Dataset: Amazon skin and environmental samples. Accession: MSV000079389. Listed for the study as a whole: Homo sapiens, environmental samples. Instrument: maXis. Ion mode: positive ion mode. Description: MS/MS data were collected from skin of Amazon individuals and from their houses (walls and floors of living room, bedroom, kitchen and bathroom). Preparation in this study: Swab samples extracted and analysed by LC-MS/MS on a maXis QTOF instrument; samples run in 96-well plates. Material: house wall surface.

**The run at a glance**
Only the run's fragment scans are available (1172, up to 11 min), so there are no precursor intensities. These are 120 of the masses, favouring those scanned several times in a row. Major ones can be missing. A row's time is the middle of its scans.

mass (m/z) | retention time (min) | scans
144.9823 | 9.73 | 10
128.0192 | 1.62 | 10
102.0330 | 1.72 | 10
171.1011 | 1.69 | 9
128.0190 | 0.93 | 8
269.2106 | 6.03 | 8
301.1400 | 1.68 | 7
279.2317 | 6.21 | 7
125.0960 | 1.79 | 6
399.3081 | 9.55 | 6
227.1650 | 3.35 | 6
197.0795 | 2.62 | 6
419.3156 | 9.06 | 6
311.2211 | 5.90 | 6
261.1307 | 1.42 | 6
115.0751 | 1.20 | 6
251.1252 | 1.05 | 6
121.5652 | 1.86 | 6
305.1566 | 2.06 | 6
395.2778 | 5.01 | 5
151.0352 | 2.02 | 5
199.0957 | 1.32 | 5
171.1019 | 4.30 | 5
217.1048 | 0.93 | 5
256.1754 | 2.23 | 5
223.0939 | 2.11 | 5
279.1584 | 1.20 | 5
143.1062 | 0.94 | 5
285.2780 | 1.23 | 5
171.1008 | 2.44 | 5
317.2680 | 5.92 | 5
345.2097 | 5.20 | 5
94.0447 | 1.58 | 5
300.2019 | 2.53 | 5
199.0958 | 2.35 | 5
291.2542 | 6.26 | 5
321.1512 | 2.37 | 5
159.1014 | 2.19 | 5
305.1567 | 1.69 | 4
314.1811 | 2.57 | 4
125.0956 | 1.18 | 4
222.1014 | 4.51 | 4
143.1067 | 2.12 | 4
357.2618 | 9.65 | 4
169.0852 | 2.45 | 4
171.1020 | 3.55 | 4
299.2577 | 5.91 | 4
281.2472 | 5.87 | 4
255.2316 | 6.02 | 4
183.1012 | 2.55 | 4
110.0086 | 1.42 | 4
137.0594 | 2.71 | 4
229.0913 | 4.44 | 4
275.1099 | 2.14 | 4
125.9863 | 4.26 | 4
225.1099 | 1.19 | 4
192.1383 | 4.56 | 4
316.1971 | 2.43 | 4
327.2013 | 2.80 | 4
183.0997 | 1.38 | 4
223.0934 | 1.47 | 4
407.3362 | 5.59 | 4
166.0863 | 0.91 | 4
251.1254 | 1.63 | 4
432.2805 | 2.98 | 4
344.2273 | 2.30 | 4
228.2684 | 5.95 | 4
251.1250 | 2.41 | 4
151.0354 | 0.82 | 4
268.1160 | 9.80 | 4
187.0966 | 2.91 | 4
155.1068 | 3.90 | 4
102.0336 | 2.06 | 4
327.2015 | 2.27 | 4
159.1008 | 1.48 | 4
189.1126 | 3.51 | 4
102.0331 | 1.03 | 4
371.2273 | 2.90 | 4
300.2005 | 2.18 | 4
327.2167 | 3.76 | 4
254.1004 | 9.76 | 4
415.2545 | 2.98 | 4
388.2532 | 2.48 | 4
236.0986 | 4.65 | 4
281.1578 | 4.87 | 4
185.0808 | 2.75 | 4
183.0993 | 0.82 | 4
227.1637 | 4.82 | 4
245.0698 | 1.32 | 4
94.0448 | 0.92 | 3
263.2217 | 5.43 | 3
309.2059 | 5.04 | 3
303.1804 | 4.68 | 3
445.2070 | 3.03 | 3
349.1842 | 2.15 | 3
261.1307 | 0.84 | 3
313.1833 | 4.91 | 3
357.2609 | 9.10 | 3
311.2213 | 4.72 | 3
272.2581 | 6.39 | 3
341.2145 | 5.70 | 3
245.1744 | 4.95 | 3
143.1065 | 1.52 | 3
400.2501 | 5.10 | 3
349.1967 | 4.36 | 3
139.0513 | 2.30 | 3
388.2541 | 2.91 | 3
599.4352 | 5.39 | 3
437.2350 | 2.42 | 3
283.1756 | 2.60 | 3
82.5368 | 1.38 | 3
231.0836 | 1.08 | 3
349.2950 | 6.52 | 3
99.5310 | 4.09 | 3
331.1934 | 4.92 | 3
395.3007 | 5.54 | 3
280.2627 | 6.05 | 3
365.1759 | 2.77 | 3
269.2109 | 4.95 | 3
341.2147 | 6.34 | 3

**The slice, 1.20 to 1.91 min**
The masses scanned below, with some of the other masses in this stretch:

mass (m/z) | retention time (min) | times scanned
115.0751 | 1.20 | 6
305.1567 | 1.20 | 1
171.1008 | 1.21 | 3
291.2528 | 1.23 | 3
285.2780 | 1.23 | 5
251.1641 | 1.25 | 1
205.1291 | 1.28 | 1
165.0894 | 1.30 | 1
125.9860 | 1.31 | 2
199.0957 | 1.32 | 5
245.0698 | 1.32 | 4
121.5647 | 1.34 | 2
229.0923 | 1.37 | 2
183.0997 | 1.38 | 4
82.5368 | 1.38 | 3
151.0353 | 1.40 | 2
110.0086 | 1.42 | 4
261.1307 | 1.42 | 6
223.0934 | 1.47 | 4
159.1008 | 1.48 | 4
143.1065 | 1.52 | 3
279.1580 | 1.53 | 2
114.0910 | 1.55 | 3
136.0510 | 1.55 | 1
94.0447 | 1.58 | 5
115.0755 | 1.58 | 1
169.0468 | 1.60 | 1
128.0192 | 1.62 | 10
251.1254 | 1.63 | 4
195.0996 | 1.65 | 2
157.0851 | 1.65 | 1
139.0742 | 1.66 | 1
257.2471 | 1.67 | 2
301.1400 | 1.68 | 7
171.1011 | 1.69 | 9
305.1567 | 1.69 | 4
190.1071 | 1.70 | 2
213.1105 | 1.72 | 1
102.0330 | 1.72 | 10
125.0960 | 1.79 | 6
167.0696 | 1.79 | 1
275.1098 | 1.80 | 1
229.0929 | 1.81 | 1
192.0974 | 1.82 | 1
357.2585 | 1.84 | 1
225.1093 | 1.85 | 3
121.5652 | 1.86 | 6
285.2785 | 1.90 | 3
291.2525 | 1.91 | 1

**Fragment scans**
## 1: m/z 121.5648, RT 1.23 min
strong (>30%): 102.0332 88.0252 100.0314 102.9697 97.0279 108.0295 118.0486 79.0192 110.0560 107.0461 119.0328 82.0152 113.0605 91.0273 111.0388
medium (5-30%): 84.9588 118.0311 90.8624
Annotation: No annotation.

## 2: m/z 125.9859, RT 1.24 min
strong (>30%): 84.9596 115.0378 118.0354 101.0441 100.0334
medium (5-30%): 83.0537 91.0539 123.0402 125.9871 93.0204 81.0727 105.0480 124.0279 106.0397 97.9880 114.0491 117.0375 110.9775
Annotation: No annotation.

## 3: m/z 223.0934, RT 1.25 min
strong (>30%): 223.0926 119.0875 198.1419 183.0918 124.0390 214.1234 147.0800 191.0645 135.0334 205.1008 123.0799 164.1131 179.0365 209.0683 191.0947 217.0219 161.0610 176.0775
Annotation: Tentative composition C10H16NaO4+. A better scan would help confirm this. Much of the strong signal is not assigned to this ion.

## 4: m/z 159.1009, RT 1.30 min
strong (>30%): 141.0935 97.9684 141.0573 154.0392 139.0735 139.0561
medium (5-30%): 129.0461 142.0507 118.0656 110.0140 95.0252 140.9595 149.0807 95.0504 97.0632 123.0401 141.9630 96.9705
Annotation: Tentative composition C8H15O3+. A better scan would help confirm this. Much of the strong signal is not assigned to this ion.

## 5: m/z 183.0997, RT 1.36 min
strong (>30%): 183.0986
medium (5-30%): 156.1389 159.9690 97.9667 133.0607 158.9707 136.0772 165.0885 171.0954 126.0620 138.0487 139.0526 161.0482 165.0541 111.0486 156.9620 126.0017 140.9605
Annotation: Tentative composition C6H11N6O+. A better scan would help confirm this.

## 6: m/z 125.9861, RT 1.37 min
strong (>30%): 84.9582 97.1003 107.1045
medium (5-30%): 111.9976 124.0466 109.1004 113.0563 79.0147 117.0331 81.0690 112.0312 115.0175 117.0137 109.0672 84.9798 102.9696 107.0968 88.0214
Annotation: Unassigned.

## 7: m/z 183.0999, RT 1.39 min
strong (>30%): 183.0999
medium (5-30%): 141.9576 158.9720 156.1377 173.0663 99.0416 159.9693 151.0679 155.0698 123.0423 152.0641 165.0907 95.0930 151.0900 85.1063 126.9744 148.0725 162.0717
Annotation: Tentative composition C6H11N6O+. A better scan would help confirm this.

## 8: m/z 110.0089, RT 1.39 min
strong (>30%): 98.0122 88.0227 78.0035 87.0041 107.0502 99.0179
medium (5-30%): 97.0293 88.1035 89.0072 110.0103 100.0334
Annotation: Unknown.

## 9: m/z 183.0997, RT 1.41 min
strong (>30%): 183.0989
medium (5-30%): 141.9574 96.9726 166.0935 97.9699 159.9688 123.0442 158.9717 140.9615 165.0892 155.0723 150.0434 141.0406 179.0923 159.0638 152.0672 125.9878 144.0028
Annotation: Tentative composition C6H11N6O+. A better scan would help confirm this.

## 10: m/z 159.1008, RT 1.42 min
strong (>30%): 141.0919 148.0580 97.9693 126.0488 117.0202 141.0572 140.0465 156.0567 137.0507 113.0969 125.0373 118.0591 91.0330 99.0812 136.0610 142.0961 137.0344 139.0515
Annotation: Ion formula C8H15O3+; adduct and structure open. A better scan would help confirm this. Much of the strong signal is not assigned to this ion.

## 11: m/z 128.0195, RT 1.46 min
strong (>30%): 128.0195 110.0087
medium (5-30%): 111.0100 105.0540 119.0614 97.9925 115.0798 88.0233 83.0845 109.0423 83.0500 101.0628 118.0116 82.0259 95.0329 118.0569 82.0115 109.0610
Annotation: Neutral losses: H2O to 110.0087.

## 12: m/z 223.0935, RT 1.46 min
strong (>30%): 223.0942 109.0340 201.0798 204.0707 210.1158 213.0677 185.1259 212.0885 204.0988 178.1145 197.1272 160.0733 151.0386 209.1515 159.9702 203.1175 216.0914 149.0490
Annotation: Tentative composition C10H16NaO4+. A better scan would help confirm this. Much of the strong signal is not assigned to this ion.

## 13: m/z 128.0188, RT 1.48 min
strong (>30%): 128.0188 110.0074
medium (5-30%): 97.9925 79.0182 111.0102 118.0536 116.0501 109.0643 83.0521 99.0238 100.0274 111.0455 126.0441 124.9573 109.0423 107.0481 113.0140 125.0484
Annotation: Neutral losses: H2O to 110.0074. Small ions: 79.0182 C5H3O+.

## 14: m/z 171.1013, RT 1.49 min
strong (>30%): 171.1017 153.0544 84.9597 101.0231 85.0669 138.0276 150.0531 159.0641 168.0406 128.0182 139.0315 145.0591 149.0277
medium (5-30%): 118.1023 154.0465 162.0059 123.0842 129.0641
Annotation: Ion formula C9H15O3+; adduct and structure open. A better scan would help confirm this. Much of the strong signal is not assigned to this ion.

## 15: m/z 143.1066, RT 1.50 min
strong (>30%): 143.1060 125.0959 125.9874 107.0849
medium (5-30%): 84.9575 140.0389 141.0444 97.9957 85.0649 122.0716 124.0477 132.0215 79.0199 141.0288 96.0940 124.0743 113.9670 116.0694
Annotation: Ion formula C8H15O2+; adduct and structure open. Much of the strong signal is not assigned to this ion.

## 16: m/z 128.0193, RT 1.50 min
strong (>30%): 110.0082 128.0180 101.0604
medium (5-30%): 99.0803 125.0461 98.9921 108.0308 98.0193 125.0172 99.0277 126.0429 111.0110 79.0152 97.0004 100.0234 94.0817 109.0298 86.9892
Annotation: Neutral losses: H2O to 110.0082, CO to 100.0234.

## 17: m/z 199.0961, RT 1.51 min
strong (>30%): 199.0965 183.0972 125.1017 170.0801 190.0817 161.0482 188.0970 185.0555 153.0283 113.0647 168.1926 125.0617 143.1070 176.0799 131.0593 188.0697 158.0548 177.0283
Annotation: Tentative composition C10H15O4+. A better scan would help confirm this. Much of the strong signal is not assigned to this ion.

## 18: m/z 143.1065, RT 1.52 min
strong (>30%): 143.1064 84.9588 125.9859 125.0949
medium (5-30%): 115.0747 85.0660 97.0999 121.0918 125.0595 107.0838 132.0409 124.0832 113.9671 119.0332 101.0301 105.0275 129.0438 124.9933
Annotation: Ion formula C8H15O2+; adduct and structure open.

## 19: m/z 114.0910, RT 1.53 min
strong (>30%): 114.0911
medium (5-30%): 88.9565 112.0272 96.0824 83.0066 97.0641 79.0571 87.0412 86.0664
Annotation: Ion formula C6H12NO+; adduct and structure open.

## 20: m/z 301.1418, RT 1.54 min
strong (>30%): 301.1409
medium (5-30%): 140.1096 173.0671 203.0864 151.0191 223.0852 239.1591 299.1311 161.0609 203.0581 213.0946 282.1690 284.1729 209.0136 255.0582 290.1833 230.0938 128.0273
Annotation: Tentative composition C16H22NaO4+. A better scan would help confirm this. Much of the strong signal is not assigned to this ion.

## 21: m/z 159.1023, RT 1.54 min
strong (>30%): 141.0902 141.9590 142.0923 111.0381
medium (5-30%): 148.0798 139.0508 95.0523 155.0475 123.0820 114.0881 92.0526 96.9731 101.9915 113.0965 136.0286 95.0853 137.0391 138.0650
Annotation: Ion formula C8H15O3+; adduct and structure open. Much of the strong signal is not assigned to this ion.

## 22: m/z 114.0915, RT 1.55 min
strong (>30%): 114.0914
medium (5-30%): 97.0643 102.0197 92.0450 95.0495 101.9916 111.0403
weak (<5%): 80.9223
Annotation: Ion formula C6H12NO+; adduct and structure open.

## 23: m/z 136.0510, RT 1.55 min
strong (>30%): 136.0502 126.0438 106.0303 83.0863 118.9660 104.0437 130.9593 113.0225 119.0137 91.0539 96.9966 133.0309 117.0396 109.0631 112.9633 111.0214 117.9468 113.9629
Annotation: Small ions: 91.0539 C7H7+. Possible markers: 91.0539 (benzyl or tropylium).

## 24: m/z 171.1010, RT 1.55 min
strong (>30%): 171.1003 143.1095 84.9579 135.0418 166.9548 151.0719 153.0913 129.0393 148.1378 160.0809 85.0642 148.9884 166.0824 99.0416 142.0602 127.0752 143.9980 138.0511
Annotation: Ion formula C9H15O3+; adduct and structure open. A better scan would help confirm this. Much of the strong signal is not assigned to this ion.

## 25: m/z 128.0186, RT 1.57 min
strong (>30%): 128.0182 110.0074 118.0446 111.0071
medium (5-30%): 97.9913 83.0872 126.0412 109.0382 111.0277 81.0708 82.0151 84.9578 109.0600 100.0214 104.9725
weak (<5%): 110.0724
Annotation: Neutral losses: H2O to 110.0074.

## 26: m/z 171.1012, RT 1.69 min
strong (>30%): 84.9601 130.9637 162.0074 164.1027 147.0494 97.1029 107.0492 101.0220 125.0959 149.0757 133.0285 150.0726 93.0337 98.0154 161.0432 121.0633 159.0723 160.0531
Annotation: Tentative composition C9H15O3+. A better scan would help confirm this. Much of the strong signal is not assigned to this ion.

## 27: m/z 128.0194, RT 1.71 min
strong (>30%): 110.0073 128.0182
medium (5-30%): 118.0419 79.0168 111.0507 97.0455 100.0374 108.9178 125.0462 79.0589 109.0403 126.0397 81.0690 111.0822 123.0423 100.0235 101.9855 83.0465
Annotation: Neutral losses: CO to 100.0235.

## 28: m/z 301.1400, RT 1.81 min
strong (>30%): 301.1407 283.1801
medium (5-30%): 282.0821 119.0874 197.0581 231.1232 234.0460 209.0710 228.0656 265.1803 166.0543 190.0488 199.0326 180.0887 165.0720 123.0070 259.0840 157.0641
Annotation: Tentative composition C16H22NaO4+. A better scan would help confirm this. Much of the strong signal is not assigned to this ion.

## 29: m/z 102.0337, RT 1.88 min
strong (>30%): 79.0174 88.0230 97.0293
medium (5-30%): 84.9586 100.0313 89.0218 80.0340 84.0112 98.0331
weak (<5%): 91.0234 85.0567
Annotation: Unassigned.

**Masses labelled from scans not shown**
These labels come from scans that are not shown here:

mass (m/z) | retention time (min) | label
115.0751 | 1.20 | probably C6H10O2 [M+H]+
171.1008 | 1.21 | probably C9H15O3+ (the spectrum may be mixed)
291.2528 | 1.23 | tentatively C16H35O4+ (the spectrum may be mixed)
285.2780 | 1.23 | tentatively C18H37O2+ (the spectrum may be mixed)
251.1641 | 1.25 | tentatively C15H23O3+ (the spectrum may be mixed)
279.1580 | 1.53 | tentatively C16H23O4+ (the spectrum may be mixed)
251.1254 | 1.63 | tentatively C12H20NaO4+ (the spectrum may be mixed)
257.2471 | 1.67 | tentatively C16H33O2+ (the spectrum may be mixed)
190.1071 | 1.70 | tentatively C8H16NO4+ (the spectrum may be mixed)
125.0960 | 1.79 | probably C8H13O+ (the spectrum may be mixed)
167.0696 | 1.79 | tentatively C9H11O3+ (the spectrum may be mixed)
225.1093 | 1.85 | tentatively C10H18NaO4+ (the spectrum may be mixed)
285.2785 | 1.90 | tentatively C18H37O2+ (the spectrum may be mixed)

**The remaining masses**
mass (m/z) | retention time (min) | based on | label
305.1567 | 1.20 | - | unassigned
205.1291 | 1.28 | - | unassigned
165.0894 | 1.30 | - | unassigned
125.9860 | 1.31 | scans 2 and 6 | unassigned
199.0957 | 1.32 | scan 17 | tentatively C10H15O4+ (the spectrum may be mixed)
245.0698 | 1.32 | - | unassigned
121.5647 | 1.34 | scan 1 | unassigned
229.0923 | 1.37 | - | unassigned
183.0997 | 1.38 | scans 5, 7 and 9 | tentatively C6H11N6O+
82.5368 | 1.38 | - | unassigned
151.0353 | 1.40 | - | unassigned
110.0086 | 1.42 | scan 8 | unassigned
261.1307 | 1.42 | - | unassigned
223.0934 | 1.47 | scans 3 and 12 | tentatively C10H16NaO4+ (the spectrum may be mixed)
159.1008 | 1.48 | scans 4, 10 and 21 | tentatively C8H15O3+ (the spectrum may be mixed)
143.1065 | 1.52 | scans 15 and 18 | probably C8H15O2+ (the spectrum may be mixed)
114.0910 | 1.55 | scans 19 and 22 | probably C6H12NO+
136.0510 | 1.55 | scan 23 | unassigned
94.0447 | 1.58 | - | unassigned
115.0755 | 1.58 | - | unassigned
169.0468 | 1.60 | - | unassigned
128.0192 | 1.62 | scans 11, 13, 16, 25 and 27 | unassigned
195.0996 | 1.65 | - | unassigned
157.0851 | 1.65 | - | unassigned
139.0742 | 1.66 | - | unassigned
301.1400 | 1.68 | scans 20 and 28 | tentatively C16H22NaO4+ (the spectrum may be mixed)
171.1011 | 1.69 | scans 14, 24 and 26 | probably C9H15O3+ (the spectrum may be mixed)
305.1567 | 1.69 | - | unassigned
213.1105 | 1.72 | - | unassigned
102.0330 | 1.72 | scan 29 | unassigned
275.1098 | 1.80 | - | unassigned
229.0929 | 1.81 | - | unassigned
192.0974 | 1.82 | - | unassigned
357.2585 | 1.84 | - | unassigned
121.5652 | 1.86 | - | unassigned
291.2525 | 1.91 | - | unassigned